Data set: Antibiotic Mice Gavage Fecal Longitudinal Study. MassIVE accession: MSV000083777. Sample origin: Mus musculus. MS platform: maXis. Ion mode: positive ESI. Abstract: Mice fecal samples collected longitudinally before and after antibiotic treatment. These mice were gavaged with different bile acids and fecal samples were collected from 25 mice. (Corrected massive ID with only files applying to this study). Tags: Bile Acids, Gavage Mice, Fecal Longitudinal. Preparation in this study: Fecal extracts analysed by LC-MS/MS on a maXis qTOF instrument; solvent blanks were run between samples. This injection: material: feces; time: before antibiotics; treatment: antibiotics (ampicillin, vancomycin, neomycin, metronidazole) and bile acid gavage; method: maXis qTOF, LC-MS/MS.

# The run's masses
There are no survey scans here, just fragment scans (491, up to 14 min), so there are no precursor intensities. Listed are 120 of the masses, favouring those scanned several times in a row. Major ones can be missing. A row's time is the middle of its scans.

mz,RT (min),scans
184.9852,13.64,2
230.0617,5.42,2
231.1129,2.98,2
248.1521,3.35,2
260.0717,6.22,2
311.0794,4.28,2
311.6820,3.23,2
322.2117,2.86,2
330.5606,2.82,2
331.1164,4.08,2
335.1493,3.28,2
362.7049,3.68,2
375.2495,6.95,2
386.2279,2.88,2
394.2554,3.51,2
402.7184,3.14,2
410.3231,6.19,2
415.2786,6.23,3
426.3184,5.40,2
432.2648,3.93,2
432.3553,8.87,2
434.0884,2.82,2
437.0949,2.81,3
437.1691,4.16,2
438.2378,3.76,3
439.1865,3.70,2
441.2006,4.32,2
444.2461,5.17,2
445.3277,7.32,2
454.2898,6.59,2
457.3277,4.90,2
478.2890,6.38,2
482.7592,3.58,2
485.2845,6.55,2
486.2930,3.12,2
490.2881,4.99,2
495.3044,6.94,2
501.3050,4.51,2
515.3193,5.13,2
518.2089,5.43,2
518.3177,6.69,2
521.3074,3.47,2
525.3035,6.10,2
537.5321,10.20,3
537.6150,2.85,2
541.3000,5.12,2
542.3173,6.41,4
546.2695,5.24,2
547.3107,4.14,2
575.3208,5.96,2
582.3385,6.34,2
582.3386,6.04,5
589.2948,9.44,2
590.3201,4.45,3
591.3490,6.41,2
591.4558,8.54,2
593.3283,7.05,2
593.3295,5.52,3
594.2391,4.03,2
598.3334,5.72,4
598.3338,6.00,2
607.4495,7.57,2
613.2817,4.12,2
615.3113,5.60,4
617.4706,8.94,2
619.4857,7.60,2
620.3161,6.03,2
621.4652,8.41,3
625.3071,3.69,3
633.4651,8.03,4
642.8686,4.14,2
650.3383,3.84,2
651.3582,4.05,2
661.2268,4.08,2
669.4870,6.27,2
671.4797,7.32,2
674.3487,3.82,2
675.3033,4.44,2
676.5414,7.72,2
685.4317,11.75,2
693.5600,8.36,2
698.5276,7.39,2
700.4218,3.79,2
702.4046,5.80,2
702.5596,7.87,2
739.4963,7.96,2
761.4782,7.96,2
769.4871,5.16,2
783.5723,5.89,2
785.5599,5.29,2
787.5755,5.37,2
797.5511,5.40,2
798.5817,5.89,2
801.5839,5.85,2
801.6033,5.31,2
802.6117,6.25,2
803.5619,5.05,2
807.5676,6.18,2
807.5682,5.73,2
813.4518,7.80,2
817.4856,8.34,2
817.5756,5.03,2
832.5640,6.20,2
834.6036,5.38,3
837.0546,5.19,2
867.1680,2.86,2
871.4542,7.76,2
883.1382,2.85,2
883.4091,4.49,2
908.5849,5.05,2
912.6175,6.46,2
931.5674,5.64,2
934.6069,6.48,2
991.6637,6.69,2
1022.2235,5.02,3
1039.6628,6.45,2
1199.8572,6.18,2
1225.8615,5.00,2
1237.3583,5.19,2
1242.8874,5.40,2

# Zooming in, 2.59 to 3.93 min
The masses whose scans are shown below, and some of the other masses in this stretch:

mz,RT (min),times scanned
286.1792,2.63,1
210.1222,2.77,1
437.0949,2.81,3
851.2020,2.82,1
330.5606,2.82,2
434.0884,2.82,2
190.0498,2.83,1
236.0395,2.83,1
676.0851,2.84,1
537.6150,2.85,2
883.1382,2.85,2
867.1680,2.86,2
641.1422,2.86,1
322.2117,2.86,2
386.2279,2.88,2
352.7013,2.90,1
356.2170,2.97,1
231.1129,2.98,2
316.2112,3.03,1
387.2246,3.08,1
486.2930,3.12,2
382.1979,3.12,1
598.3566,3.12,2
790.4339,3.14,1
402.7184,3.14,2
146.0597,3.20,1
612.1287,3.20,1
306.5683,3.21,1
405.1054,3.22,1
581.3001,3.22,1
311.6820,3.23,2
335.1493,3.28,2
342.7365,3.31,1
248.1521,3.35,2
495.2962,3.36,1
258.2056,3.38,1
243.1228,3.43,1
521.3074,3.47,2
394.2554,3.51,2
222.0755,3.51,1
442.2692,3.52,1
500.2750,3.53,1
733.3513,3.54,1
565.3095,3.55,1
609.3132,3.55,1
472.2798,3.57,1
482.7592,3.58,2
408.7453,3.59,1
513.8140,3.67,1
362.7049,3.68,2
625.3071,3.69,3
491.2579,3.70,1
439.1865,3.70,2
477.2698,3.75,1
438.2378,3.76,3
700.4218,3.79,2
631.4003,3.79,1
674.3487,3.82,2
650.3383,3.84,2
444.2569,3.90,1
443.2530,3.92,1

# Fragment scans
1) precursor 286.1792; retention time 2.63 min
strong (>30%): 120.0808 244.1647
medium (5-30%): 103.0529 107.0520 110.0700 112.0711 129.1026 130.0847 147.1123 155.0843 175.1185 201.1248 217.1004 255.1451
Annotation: C18H24NO2+; most likely C18H23NO2 as [M+H]+. No structure assigned. Some main peaks are unassigned, so the spectrum may be mixed.

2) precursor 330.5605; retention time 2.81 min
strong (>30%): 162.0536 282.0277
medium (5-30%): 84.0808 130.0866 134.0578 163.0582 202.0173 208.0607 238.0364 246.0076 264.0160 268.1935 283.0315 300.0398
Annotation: By mass alone: 130.0866 C6H12NO2+, 84.0808 C5H10N+. No formula scored well. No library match.

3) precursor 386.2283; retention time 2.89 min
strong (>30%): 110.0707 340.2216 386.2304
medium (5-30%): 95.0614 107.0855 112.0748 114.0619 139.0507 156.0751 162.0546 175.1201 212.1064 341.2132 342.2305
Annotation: Tentative composition C18H32N3O6+. This scan alone may not settle the call.
Peaks:
107.0855 = C8H11+
110.0707 = C5H8N3+
156.0751 = C6H10N3O2+
162.0546 = C9H8NO2+
212.1064 = C14H14NO+
340.2216 = C17H30N3O4+
386.2304 = C18H32N3O6+ (precursor)

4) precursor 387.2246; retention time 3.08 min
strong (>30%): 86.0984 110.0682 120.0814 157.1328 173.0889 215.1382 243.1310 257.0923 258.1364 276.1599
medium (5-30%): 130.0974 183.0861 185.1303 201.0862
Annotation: No formula scored well. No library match.

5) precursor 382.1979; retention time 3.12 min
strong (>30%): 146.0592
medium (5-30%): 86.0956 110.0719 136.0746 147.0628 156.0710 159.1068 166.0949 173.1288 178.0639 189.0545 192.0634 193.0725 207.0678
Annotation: By mass alone: 86.0956 C5H12N+. No formula scored well. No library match.

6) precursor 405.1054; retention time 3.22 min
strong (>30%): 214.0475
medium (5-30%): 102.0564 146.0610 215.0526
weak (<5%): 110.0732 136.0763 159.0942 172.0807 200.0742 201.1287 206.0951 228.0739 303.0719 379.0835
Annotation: Likely (2-oxo-2,3-dihydro-1H-indol-3-yl)acetic acid, O=C(O)CC1C(O)=Nc2ccccc21 (C10H9NO3, [2M+Na]+). Another ion of the same compound would help confirm this.
Peaks:
206.0951 = C15H12N+

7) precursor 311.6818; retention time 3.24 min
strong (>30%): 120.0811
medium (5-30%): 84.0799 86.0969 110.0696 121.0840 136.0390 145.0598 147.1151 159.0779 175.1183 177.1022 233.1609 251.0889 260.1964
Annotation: By mass alone: 86.0969 C5H12N+, 84.0799 C5H10N+. No formula scored well. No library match.

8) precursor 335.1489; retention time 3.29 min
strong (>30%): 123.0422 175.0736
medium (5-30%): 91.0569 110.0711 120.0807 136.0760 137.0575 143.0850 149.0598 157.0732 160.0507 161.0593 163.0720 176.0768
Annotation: By mass alone: 143.0850 C11H11+, 136.0760 C8H10NO+, 120.0807 C8H10N+. No formula scored well. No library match.

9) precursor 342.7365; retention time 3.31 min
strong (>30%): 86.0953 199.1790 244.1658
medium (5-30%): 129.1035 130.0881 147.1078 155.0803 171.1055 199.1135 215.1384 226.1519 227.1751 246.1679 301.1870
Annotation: By mass alone: 86.0953 C5H12N+. No formula scored well. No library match.

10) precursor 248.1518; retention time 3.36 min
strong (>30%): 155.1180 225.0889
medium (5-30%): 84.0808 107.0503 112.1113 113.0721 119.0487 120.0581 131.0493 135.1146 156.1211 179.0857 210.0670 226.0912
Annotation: By mass alone: 155.1180 C8H15N2O+, 112.1113 C7H14N+, 84.0808 C5H10N+. No formula scored well. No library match.

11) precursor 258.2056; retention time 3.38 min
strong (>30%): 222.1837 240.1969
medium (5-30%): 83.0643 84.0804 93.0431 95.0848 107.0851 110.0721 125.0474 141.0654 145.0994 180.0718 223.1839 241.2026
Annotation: C14H28NO3+; most likely C14H27NO3 as [M+H]+. No structure assigned.

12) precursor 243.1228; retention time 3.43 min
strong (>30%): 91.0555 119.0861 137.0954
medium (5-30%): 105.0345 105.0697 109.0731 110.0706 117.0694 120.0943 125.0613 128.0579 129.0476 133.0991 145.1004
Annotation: Tentative composition C12H19O5+. This scan alone may not settle the call.

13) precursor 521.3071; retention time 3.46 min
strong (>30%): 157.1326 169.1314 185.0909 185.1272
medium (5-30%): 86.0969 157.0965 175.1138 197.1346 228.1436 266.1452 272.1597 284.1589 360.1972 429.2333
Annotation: By mass alone: 86.0969 C5H12N+. No formula scored well. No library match.

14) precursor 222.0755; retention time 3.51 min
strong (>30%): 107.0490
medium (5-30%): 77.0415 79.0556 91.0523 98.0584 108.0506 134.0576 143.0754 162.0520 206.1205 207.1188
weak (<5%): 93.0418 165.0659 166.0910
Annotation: Tentative composition C11H12NO4+.
Peaks:
107.0490 = C7H7O+

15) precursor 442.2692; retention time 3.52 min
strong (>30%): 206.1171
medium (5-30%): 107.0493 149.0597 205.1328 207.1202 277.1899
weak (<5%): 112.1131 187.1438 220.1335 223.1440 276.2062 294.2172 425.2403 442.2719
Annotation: C25H36N3O4+; most likely C25H35N3O4 as [M+H]+. No structure assigned.
Candidates for C25H35N3O4 [M+H]+, with the chance of each:
NCCCCN(CCCNC(=O)CCc1ccc(O)cc1)C(=O)CCc1ccc(O)cc1 (in silico) 11%
O=C(CCc1ccc(O)cc1)NCCCCNCCCNC(=O)CCc1ccc(O)cc1 (in silico) 5%
other 84%
Peaks:
107.0493 = C7H7O+
149.0597 = C9H9O2+
205.1328 = C12H17N2O+
206.1171 = C12H16NO2+
220.1335 = C13H18NO2+
276.2062 = C16H26N3O+
277.1899 = C16H25N2O2+
442.2719 = C25H36N3O4+ (precursor)

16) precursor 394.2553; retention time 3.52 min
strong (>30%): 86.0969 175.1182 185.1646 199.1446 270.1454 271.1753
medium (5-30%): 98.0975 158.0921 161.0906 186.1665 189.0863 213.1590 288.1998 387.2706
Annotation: By mass alone: 161.0906 C6H13N2O3+, 86.0969 C5H12N+. No formula scored well. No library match.

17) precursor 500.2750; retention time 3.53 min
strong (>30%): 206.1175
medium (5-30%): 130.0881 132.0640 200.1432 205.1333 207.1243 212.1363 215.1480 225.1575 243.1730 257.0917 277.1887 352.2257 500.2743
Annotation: Tentative composition C27H38N3O6+.
Candidates for C27H37N3O6 [M+H]+, with the chance of each:
O=C(CO)NCCCCN(CCCNC(=O)CCc1ccc(O)cc1)C(=O)CCc1ccc(O)cc1 (in silico) 12%
other 88%
Peaks:
132.0640 = C5H10NO3+
200.1432 = C14H18N+
205.1333 = C12H17N2O+
206.1175 = C12H16NO2+
207.1243 = C12H17NO2+•
225.1575 = C12H21N2O2+
243.1730 = C17H23O+
257.0917 = C14H13N2O3+
277.1887 = C16H25N2O2+
352.2257 = C23H30NO2+
500.2743 = C27H38N3O6+ (precursor)

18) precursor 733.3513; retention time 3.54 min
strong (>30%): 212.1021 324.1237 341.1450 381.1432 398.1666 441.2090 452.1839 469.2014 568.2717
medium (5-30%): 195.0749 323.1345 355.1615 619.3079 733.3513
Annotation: Tentative composition C33H49N8O11+.
Candidates for C33H48N8O11 [M+H]+, with the chance of each:
CC(NC(=O)CNC(=O)C(CCC(=O)O)NC(=O)C1CCCN1C(=O)C(N)CC(N)=O)C(=O)NC(C(=O)NC(Cc1ccccc1)C(=O)O)C(C)C (in silico) 10%
other 90%
Peaks:
195.0749 = C9H11N2O3+
212.1021 = C9H14N3O3+
733.3513 = C33H49N8O11+ (precursor)

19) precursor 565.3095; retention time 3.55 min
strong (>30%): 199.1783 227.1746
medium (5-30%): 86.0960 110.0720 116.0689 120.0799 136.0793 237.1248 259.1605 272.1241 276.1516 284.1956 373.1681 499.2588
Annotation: By mass alone: 120.0799 C8H10N+, 86.0960 C5H12N+. No formula scored well. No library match.

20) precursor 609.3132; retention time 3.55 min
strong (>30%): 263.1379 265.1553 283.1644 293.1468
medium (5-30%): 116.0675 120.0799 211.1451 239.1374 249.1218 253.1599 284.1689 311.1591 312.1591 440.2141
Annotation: Tentative composition C29H45N4O10+.
Peaks:
120.0799 = C8H10N+
239.1374 = C12H19N2O3+
249.1218 = C13H17N2O3+
263.1379 = C14H19N2O3+
265.1553 = C17H19N3+•
283.1644 = C14H23N2O4+
293.1468 = C15H21N2O4+
311.1591 = C15H23N2O5+
312.1591 = C19H22NO3+
440.2141 = C21H32N2O8+•

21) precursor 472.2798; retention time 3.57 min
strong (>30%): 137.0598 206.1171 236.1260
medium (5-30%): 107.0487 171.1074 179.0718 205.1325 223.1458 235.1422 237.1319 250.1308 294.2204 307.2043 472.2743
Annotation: Tentative composition C26H38N3O5+.
Candidates for C26H37N3O5 [M+H]+, with the chance of each:
COc1cc(CCC(=O)NCCCN(CCCCN)C(=O)CCc2ccc(O)cc2)ccc1O (in silico) 7%
COc1cc(CCC(=O)NCCCCNCCCNC(=O)CCc2ccc(O)cc2)ccc1O (in silico) 3%
other 90%
Peaks:
107.0487 = C7H7O+
137.0598 = C8H9O2+
179.0718 = C13H9N+•
205.1325 = C12H17N2O+
206.1171 = C12H16NO2+
223.1458 = C17H19+
235.1422 = C13H19N2O2+
236.1260 = C13H18NO3+
294.2204 = C21H28N+
307.2043 = C22H27O+
472.2743 = C26H38N3O5+ (precursor)

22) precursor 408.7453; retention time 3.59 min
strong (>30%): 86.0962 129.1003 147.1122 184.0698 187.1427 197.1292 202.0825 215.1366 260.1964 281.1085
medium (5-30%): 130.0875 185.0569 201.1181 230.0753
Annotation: By mass alone: 86.0962 C5H12N+. No formula scored well. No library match.

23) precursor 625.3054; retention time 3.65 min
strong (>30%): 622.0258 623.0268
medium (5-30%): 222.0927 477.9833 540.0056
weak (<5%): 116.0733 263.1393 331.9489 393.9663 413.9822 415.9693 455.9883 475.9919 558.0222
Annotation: C29H45N4O11+; most likely C29H44N4O11 as [M+H]+. No structure assigned. Some main peaks are unassigned, so the spectrum may be mixed.

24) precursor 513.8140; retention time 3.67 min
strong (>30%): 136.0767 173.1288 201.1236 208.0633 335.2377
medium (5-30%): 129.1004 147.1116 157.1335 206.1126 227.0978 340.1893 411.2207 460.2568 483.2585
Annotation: By mass alone: 157.1335 C8H17N2O+, 147.1116 C6H15N2O2+. No formula scored well. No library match.

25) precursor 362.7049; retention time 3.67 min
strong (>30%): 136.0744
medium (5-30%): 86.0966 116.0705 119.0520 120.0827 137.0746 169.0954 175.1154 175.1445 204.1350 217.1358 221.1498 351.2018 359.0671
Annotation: By mass alone: 116.0705 C5H10NO2+, 86.0966 C5H12N+. No formula scored well. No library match.

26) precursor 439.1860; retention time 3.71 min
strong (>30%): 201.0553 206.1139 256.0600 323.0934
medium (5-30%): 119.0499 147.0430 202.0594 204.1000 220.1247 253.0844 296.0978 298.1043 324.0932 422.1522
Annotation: C24H27N2O6+; most likely C24H26N2O6 as [M+H]+. No structure assigned.
Peaks:
147.0430 = C9H7O2+
204.1000 = C12H14NO2+
220.1247 = C17H16+•
253.0844 = C16H13O3+
256.0600 = C14H10NO4+
296.0978 = C13H16N2O6+•
298.1043 = C17H16NO4+
323.0934 = C22H13NO2+•

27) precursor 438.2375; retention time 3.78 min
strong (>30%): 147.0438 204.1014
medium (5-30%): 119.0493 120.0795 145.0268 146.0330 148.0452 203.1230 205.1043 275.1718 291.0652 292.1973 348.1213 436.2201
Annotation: Tentatively Dicoumaroyl Spermidine, O=C(C=Cc1ccc(O)cc1)NCCCCNCCCNC(=O)C=Cc1ccc(O)cc1 or a related isomer (C25H31N3O4, [M+H]+).
Candidates for C25H31N3O4 [M+H]+, with the chance of each:
Dicoumaroyl Spermidine, O=C(C=Cc1ccc(O)cc1)NCCCCNCCCNC(=O)C=Cc1ccc(O)cc1 33%
O=C1CC(c2ccc(O)cc2)NCCCN(C(=O)C=Cc2ccc(O)cc2)CCCCN1 8%
other 59%
Peaks:
119.0493 = C8H7O+
120.0795 = C8H10N+
145.0268 = C9H5O2+
147.0438 = C9H7O2+
204.1014 = C12H14NO2+

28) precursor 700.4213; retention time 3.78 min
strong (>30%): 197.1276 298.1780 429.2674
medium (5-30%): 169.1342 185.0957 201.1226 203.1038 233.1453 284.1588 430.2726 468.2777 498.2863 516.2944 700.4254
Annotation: Tentative composition C32H58N7O10+.
Peaks:
185.0957 = C13H13O+
197.1276 = C10H17N2O2+
201.1226 = C9H17N2O3+
203.1038 = C9H11N6+
298.1780 = C19H24NO2+
498.2863 = C18H40N7O9+
700.4254 = C32H58N7O10+ (precursor)

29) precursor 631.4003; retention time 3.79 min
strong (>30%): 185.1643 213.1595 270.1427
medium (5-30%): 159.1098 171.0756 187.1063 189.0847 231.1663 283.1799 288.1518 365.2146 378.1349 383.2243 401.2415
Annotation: C29H55N6O9+; most likely C29H54N6O9 as [M+H]+. No structure assigned.
Peaks:
171.0756 = C7H11N2O3+
185.1643 = C10H21N2O+
187.1063 = C8H15N2O3+
213.1595 = C11H21N2O2+
270.1427 = C12H20N3O4+
283.1799 = C18H23N2O+
378.1349 = C13H22N4O9+•

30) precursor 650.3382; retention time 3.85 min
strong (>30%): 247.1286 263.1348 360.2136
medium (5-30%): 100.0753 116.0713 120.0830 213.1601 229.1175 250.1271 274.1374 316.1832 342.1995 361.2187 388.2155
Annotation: C31H48N5O10+; most likely C31H47N5O10 as [M+H]+. No structure assigned. Likely class: Carboxylic acids and derivatives.
Peaks:
100.0753 = C5H10NO+
213.1601 = C11H21N2O2+
229.1175 = C10H17N2O4+
247.1286 = C10H19N2O5+
263.1348 = C9H19N4O5+
274.1374 = C11H20N3O5+
342.1995 = C16H28N3O5+

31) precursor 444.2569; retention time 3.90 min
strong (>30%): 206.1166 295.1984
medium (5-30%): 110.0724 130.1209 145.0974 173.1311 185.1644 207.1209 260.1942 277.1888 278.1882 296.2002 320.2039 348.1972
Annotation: C25H35N2O5+; most likely C25H34N2O5 as [M+H]+. No structure assigned. What was isolated is the M+1 isotope of that ion.

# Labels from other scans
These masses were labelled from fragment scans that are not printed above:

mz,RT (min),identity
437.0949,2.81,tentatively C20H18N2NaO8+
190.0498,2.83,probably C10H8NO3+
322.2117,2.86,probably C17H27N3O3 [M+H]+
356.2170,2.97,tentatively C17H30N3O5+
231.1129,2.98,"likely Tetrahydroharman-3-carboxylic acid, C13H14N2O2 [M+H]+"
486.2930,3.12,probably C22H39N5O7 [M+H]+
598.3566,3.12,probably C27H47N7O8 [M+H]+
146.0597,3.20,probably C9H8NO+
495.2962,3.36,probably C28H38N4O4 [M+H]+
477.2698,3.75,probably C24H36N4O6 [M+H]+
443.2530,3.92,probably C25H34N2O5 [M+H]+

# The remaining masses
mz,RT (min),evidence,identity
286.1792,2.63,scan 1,probably C18H23NO2 [M+H]+ (the spectrum may be mixed)
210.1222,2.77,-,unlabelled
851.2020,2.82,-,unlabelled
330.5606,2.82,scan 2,unlabelled
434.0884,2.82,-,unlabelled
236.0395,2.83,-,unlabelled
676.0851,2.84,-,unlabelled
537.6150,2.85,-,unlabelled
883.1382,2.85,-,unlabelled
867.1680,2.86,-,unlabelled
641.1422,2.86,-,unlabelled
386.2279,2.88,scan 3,tentatively C18H32N3O6+
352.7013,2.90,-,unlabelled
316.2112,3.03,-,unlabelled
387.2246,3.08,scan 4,unlabelled
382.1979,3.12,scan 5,unlabelled
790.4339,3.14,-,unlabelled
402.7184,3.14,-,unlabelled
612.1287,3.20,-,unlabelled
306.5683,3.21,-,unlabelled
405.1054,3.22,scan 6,"likely (2-oxo-2,3-dihydro-1H-indol-3-yl)acetic acid, C10H9NO3 [2M+Na]+"
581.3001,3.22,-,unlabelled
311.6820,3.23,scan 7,unlabelled
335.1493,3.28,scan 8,unlabelled
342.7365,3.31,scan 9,unlabelled
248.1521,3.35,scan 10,unlabelled
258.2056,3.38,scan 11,probably C14H27NO3 [M+H]+
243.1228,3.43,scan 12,tentatively C12H19O5+
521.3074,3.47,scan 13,unlabelled
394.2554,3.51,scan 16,unlabelled
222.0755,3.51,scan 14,tentatively C11H12NO4+
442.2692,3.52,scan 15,probably C25H35N3O4 [M+H]+
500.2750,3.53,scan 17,tentatively C27H38N3O6+
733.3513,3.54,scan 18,tentatively C33H49N8O11+
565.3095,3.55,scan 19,unlabelled
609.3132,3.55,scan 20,tentatively C29H45N4O10+
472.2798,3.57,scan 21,tentatively C26H38N3O5+
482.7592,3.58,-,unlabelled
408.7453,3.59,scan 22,unlabelled
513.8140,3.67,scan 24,unlabelled
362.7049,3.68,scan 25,unlabelled
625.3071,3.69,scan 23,probably C29H44N4O11 [M+H]+ (the spectrum may be mixed)
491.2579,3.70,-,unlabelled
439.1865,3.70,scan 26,probably C24H26N2O6 [M+H]+
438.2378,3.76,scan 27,"tentatively Dicoumaroyl Spermidine or an isomer, C25H31N3O4 [M+H]+"
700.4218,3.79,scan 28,tentatively C32H58N7O10+
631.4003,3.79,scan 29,probably C29H54N6O9 [M+H]+
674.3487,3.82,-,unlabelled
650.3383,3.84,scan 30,probably C31H47N5O10 [M+H]+
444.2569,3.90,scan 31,perhaps an isotope peak of C25H35N2O5+